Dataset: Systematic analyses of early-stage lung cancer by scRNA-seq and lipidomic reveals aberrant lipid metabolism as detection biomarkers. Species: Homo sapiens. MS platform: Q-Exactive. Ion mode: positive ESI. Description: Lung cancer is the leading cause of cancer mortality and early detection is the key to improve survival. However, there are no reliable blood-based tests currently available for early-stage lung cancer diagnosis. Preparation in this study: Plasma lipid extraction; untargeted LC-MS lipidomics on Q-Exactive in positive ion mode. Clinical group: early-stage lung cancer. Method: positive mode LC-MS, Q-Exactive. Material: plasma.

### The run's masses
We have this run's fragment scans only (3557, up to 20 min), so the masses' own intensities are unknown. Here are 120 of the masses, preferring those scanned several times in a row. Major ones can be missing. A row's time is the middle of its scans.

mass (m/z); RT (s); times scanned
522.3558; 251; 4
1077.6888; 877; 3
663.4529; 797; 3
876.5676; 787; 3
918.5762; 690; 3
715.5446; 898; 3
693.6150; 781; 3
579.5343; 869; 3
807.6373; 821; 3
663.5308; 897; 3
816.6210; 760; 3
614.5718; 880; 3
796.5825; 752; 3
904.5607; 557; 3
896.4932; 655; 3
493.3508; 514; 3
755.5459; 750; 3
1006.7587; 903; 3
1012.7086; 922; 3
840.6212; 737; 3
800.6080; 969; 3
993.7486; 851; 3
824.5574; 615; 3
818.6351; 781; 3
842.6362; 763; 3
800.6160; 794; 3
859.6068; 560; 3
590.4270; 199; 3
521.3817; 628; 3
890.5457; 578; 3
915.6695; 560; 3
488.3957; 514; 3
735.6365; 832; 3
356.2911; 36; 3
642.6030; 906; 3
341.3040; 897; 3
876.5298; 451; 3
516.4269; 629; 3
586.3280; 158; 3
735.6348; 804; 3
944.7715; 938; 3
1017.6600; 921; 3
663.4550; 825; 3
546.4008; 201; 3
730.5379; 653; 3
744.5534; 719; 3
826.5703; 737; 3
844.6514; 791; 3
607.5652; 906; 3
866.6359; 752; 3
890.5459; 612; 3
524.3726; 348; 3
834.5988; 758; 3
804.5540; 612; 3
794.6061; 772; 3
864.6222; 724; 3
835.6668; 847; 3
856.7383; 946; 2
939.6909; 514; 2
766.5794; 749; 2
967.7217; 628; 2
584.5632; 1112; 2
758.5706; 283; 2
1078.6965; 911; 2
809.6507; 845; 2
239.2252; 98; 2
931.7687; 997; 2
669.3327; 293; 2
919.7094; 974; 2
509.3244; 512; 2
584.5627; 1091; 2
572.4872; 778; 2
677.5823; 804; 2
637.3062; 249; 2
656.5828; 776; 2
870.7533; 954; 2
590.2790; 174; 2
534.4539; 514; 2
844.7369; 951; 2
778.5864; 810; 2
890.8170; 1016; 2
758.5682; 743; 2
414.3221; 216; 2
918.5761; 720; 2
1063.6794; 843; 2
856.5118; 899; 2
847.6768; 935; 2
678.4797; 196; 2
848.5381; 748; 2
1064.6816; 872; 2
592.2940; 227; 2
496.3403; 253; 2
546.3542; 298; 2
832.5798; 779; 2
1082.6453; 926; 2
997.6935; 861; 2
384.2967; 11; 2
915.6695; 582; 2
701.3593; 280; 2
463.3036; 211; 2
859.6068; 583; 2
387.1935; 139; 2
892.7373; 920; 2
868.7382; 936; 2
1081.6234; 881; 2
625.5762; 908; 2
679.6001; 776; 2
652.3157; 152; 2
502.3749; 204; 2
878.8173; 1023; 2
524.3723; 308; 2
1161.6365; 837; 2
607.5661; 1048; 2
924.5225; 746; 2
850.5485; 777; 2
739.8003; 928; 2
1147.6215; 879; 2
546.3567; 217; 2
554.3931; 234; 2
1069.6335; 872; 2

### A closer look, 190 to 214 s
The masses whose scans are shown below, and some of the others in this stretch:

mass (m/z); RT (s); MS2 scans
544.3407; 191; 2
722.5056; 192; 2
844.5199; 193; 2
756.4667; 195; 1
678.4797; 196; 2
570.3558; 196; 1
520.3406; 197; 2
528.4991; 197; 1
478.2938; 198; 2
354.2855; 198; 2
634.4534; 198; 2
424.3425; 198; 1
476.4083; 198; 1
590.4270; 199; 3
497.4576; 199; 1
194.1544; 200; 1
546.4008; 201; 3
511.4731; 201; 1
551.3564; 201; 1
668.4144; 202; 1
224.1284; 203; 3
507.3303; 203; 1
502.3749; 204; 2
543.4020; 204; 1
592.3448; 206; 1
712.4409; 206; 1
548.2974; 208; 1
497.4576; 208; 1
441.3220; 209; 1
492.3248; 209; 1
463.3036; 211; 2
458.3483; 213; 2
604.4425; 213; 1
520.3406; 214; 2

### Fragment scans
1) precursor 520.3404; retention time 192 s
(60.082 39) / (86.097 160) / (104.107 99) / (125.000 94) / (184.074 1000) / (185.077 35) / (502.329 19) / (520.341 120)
lysophosphatidylcholine; LPC 18:2; C26H50NO7P; [M+H]+.
Peak assignments: 86.097: C5H12N+; 104.107: C5H14NO+; 125.000: C2H6O4P+; 184.074: C5H15NO4P+; 520.341: precursor

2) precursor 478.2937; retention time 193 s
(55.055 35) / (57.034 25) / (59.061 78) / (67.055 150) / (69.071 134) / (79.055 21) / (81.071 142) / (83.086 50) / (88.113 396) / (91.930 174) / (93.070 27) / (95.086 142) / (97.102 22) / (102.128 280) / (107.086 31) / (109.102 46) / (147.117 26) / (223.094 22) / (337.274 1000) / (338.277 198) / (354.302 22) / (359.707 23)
[M+H]+ of LPE 18:2, C23H44NO7P (rule-based lipid annotation).
Peak assignments: 67.055: C5H7+; 69.071: C5H9+; 81.071: C6H9+; 83.086: C6H11+; 88.113: C5H14N+; 95.086: C7H11+; 102.128: C6H16N+; 109.102: C8H13+; 337.274: C21H37O3+

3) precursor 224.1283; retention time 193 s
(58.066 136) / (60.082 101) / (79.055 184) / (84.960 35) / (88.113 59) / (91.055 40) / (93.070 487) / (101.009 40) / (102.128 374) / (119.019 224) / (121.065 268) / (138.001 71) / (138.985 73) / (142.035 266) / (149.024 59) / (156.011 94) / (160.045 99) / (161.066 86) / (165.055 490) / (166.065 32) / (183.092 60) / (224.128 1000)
Composition C12H18NO3+; not identified further.
Peak assignments: 58.066: C3H8N+; 60.082: C3H10N+; 79.055: C6H7+; 88.113: C5H14N+; 91.055: C7H7+; 93.070: C7H9+; 121.065: C8H9O+; 165.055: C9H9O3+; 224.128: precursor

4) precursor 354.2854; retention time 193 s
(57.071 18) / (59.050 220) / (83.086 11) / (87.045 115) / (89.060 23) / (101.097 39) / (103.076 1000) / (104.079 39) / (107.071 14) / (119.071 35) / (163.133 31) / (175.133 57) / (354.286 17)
Likely formula C17H36O6 ([M+NH4]+, ion C17H40NO6+).
Peak assignments: 59.050: C3H7O+; 87.045: C4H7O2+; 103.076: C5H11O2+; 175.133: C9H19O3+; 354.286: precursor
Chance of each structure for C17H36O6 [M+NH4]+: CCCCOCCOCCOCOCCOCCOCCCC: 0.42; something else: 0.58

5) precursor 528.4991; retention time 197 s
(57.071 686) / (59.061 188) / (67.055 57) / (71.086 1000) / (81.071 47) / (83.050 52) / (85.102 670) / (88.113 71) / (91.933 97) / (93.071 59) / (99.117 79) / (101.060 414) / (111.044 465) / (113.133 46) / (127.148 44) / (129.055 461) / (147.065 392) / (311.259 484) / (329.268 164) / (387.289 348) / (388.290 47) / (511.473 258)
Composition C32H66NO4+; not identified further. Class: Fatty Acyls.
Peak assignments: 57.071: C4H9+; 67.055: C5H7+; 71.086: C5H11+; 81.071: C6H9+; 83.050: C5H7O+; 85.102: C6H13+; 93.071: C7H9+; 99.117: C7H15+; 101.060: C5H9O2+; 111.044: C6H7O2+; 113.133: C8H17+; 127.148: C9H19+; 129.055: C6H9O3+; 147.065: C6H11O4+; 329.268: C19H37O4+; 511.473: C32H63O4+

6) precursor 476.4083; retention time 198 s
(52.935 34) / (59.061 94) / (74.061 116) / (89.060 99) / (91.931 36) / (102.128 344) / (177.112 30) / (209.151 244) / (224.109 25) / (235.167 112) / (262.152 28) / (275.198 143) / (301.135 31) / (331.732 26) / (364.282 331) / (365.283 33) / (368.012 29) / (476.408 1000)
Fragments with one fitting formula: 102.128 C6H16N+, 89.060 C4H9O2+, 74.061 C3H8NO+, 59.061 C2H7N2+. No confident formula. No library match.

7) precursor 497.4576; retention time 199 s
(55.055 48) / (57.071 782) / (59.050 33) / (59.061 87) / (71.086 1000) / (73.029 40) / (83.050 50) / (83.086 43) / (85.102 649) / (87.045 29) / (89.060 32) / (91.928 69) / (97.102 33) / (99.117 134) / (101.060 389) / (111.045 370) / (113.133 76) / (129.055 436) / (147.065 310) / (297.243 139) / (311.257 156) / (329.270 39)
Composition C31H61O4+; not identified further.
Peak assignments: 55.055: C4H7+; 57.071: C4H9+; 71.086: C5H11+; 73.029: C3H5O2+; 83.050: C5H7O+; 83.086: C6H11+; 85.102: C6H13+; 99.117: C7H15+; 101.060: C5H9O2+; 111.045: C6H7O2+; 113.133: C8H17+; 129.055: C6H9O3+; 147.065: C6H11O4+; 297.243: C18H33O3+; 311.257: C19H35O3+

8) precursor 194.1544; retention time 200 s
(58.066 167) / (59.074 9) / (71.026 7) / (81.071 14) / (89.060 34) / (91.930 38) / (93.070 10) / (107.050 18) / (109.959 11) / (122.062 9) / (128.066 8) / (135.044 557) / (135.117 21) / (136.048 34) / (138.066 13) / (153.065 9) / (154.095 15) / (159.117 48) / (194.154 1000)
Ion formula probably C12H20NO+. This spectrum alone may not be enough to confirm it.

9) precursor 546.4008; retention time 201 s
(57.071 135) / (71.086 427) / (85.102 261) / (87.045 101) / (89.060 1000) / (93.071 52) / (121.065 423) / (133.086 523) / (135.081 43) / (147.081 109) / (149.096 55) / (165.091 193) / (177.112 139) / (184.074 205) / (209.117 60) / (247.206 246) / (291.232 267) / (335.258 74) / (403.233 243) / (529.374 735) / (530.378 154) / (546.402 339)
Tentatively CCCCCCCCCc1ccc(OCCOCCOCCOCCOCCOCCOCCO)cc1 (C29H52O8, [M+NH4]+).
Peak assignments: 57.071: C4H9+; 71.086: C5H11+; 85.102: C6H13+; 87.045: C4H7O2+; 93.071: C7H9+; 121.065: C8H9O+; 135.081: C9H11O+; 147.081: C10H11O+; 149.096: C10H13O+; 165.091: C10H13O2+; 209.117: C12H17O3+; 247.206: C17H27O+; 291.232: C19H31O2+; 403.233: C20H35O8+; 529.374: C29H53O8+; 546.402: precursor
Chance of each structure for C29H52O8 [M+NH4]+: CCCCCCCCCc1ccc(OCCOCCOCCOCCOCCOCCOCCO)cc1: 0.55; CCCCCCC(C)(C)c1ccc(OCCOCCOCCOCCOCCOCCOCCO)cc1: 0.09; CCC(C)CCC(CC)c1ccc(OCCOCCOCCOCCOCCOCCOCCO)cc1: 0.04; something else: 0.32

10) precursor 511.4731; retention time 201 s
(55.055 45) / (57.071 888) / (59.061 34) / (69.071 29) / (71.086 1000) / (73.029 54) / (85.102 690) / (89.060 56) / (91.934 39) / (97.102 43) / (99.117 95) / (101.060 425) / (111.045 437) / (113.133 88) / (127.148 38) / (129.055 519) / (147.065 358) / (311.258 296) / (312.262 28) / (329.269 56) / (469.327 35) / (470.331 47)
Composition C32H63O4+; not identified further.
Peak assignments: 55.055: C4H7+; 57.071: C4H9+; 71.086: C5H11+; 73.029: C3H5O2+; 85.102: C6H13+; 97.102: C7H13+; 99.117: C7H15+; 101.060: C5H9O2+; 111.045: C6H7O2+; 113.133: C8H17+; 129.055: C6H9O3+; 147.065: C6H11O4+; 311.258: C19H35O3+; 329.269: C19H37O4+

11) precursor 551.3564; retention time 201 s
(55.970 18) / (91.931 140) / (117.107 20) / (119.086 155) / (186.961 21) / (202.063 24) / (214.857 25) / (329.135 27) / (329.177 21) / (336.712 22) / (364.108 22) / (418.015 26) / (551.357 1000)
Appears at about the same time as scan 9, and together they fit one molecule, C29H52O8, as [M+NH4]+ there and [M+Na]+ here. That would make the ion C29H52NaO8+.

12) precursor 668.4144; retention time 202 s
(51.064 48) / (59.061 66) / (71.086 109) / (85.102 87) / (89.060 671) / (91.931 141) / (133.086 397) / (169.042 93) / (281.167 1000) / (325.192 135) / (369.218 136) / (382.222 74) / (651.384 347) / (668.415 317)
Fragments with one fitting formula: 89.060 C4H9O2+, 85.102 C6H13+, 71.086 C5H11+, 59.061 C2H7N2+. Formula candidates: C32H63NO11P+, score 0.42; C34H58N3O10+, score 0.08. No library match. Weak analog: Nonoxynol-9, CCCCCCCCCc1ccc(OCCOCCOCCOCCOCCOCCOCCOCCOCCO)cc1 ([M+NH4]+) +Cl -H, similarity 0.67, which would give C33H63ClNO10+.

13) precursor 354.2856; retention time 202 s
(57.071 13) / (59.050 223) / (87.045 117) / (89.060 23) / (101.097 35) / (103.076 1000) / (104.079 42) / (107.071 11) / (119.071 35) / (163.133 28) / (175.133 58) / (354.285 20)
Likely formula C17H36O6 ([M+NH4]+, ion C17H40NO6+). Class: Organooxygen compounds.
Peak assignments: 59.050: C3H7O+; 87.045: C4H7O2+; 103.076: C5H11O2+; 175.133: C9H19O3+; 354.285: precursor
Chance of each structure for C17H36O6 [M+NH4]+: CCCCOCCOCCOCOCCOCCOCCCC: 0.42; something else: 0.58

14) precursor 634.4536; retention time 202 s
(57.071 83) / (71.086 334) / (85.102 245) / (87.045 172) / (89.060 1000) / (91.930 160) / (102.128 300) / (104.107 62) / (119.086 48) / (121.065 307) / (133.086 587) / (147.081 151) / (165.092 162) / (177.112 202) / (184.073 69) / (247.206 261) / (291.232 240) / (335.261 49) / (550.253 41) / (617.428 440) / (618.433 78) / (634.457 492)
Composition C33H64NO10+; not identified further.
Peak assignments: 57.071: C4H9+; 71.086: C5H11+; 85.102: C6H13+; 87.045: C4H7O2+; 89.060: C4H9O2+; 119.086: C9H11+; 121.065: C8H9O+; 133.086: C6H13O3+; 147.081: C10H11O+; 165.092: C10H13O2+; 177.112: C8H17O4+; 247.206: C17H27O+; 291.232: C19H31O2+; 335.261: C21H35O3+; 617.428: C33H61O10+; 634.457: precursor

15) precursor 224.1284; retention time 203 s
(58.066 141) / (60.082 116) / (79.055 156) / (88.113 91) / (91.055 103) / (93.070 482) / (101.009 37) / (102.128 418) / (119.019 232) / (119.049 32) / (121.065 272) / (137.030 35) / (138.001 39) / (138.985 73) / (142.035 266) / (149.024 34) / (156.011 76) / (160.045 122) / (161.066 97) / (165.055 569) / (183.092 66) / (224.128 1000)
Composition C12H18NO3+; not identified further.
Peak assignments: 58.066: C3H8N+; 60.082: C3H10N+; 79.055: C6H7+; 88.113: C5H14N+; 91.055: C7H7+; 93.070: C7H9+; 119.049: C8H7O+; 121.065: C8H9O+; 165.055: C9H9O3+; 224.128: precursor

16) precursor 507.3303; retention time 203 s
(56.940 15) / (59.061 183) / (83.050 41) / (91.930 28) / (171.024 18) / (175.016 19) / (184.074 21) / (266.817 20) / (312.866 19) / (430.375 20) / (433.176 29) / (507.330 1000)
Composition C27H48NaO7+; not identified further. This ion alone may not settle the call.

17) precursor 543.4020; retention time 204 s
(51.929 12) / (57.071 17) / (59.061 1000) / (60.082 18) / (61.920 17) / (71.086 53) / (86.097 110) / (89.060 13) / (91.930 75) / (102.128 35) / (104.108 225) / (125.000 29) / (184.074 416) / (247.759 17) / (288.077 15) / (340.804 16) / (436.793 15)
Fragments with one fitting formula: 104.108 C5H14NO+, 86.097 C5H12N+, 71.086 C5H11+, 59.061 C2H7N2+. No confident formula. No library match.

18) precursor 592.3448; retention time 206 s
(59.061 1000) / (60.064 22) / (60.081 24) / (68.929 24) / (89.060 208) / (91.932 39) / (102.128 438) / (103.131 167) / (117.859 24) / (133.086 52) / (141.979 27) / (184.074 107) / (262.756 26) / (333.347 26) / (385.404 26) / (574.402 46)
Fragments with one fitting formula: 102.128 C6H16N+, 89.060 C4H9O2+, 59.061 C2H7N2+. No confident formula. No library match.

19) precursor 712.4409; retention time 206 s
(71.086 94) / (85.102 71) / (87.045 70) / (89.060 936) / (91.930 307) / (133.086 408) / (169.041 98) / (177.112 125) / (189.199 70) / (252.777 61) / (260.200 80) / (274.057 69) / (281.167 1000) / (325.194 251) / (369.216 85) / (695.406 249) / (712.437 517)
Fragments with one fitting formula: 89.060 C4H9O2+, 87.045 C4H7O2+, 85.102 C6H13+, 71.086 C5H11+. Formula candidates: C34H67NO12P+, score 0.21. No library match.

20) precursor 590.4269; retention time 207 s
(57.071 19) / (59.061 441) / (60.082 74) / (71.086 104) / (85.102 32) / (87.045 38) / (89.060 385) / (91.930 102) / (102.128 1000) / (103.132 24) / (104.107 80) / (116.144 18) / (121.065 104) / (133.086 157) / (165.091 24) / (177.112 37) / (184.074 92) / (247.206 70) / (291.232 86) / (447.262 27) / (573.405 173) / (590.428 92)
Composition C31H60NO9+; not identified further.
Peak assignments: 71.086: C5H11+; 121.065: C8H9O+; 247.206: C17H27O+; 291.232: C19H31O2+; 573.405: C31H57O9+; 590.428: precursor

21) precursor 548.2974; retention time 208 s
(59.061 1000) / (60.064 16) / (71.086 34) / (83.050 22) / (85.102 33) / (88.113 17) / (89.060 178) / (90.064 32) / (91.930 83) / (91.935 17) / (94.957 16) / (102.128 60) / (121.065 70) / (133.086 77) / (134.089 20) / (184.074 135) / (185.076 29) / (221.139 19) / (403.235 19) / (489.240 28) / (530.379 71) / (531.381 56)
Fragments with one fitting formula: 102.128 C6H16N+, 89.060 C4H9O2+, 59.061 C2H7N2+. No confident formula. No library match.

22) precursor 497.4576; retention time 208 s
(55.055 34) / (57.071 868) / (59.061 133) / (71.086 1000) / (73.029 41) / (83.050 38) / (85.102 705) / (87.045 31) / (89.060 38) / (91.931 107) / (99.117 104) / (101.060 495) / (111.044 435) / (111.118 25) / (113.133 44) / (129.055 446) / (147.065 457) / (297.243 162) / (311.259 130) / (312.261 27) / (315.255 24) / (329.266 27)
Composition C31H61O4+; not identified further.
Peak assignments: 57.071: C4H9+; 71.086: C5H11+; 73.029: C3H5O2+; 85.102: C6H13+; 99.117: C7H15+; 101.060: C5H9O2+; 111.044: C6H7O2+; 113.133: C8H17+; 129.055: C6H9O3+; 147.065: C6H11O4+; 297.243: C18H33O3+; 311.259: C19H35O3+

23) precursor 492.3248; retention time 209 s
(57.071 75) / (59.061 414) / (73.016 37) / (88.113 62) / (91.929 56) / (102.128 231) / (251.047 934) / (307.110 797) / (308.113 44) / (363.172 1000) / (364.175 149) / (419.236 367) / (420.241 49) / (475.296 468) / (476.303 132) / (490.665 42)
Composition C28H47NO4P+; not identified further. Class: Organic phosphoric acids and derivatives.
Peak assignments: 57.071: C4H9+; 251.047: C12H12O4P+; 307.110: C16H20O4P+; 363.172: C20H28O4P+; 419.236: C24H36O4P+; 475.296: C28H44O4P+

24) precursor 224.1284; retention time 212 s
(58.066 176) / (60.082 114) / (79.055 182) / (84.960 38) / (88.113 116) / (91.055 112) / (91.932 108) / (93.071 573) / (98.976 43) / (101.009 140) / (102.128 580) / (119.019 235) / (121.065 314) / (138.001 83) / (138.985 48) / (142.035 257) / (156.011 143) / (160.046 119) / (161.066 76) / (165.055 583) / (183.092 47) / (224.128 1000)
Composition C12H18NO3+; not identified further.
Peak assignments: 58.066: C3H8N+; 60.082: C3H10N+; 79.055: C6H7+; 88.113: C5H14N+; 91.055: C7H7+; 93.071: C7H9+; 121.065: C8H9O+; 165.055: C9H9O3+; 224.128: precursor

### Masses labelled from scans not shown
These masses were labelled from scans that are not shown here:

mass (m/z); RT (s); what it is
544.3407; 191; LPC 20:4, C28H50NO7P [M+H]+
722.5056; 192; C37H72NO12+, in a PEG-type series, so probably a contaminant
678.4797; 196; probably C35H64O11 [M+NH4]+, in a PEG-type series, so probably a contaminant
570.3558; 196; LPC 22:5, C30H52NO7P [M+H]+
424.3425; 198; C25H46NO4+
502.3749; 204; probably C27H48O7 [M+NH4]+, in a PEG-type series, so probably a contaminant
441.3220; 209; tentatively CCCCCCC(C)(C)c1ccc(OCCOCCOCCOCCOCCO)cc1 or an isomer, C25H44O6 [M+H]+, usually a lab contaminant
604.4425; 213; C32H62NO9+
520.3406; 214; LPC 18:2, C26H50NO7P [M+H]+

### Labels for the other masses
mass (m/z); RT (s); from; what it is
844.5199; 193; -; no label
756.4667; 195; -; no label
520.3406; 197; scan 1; LPC 18:2, C26H50NO7P [M+H]+
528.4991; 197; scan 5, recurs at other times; C32H66NO4+ (perhaps background, or a peak's tail)
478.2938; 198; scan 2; LPE 18:2, C23H44NO7P [M+H]+
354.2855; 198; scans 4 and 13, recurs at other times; probably C17H36O6 [M+NH4]+ (perhaps background, or a peak's tail)
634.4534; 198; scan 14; C33H64NO10+, in a PEG-type series, so probably a contaminant
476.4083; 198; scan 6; no label
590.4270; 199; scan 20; C31H60NO9+, in a PEG-type series, so probably a contaminant
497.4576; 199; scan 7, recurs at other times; C31H61O4+ (perhaps background, or a peak's tail)
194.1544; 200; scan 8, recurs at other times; tentatively C12H20NO+ (perhaps background, or a peak's tail)
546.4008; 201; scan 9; tentatively CCCCCCCCCc1ccc(OCCOCCOCCOCCOCCOCCOCCO)cc1, C29H52O8 [M+NH4]+, usually a lab contaminant
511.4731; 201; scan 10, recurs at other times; C32H63O4+ (perhaps background, or a peak's tail)
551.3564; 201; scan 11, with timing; probably [M+Na]+ of the molecule that gives 546.4008 (tentatively CCCCCCCCCc1ccc(OCCOCCOCCOCCOCCOCCOCCO)cc1), usually a lab contaminant
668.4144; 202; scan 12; no label
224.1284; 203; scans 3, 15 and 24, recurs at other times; C12H18NO3+ (perhaps background, or a peak's tail)
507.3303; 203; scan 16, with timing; probably [M+Na]+ of the molecule that gives 502.3749 (C27H48O7), in a PEG-type series, so probably a contaminant
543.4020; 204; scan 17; no label
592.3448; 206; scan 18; no label
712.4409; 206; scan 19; no label
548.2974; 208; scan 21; no label
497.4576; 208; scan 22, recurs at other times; C31H61O4+ (perhaps background, or a peak's tail)
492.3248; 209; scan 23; C28H47NO4P+
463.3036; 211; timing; probably [M+Na]+ of the molecule that gives 441.3220 (tentatively CCCCCCC(C)(C)c1ccc(OCCOCCOCCOCCOCCO)cc1 or an isomer), usually a lab contaminant
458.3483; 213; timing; probably [M+NH4]+ of the molecule that gives 441.3220 (tentatively CCCCCCC(C)(C)c1ccc(OCCOCCOCCOCCOCCO)cc1 or an isomer), usually a lab contaminant

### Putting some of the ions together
- At 201 s, 2 masses probably come from one molecule, tentatively CCCCCCCCCc1ccc(OCCOCCOCCOCCOCCOCCOCCO)cc1 (C29H52O8), usually a lab contaminant: 546.4008 [M+NH4]+ and 551.3564 [M+Na]+.
- At 204 s, 2 masses probably come from one molecule, C27H48O7, in a PEG-type series, so probably a contaminant: 502.3749 [M+NH4]+ and 507.3303 [M+Na]+.
- At 209 s, 3 masses probably come from one molecule, tentatively CCCCCCC(C)(C)c1ccc(OCCOCCOCCOCCOCCO)cc1 or an isomer (C25H44O6), usually a lab contaminant: 441.3220 [M+H]+, 463.3036 [M+Na]+ and 458.3483 [M+NH4]+.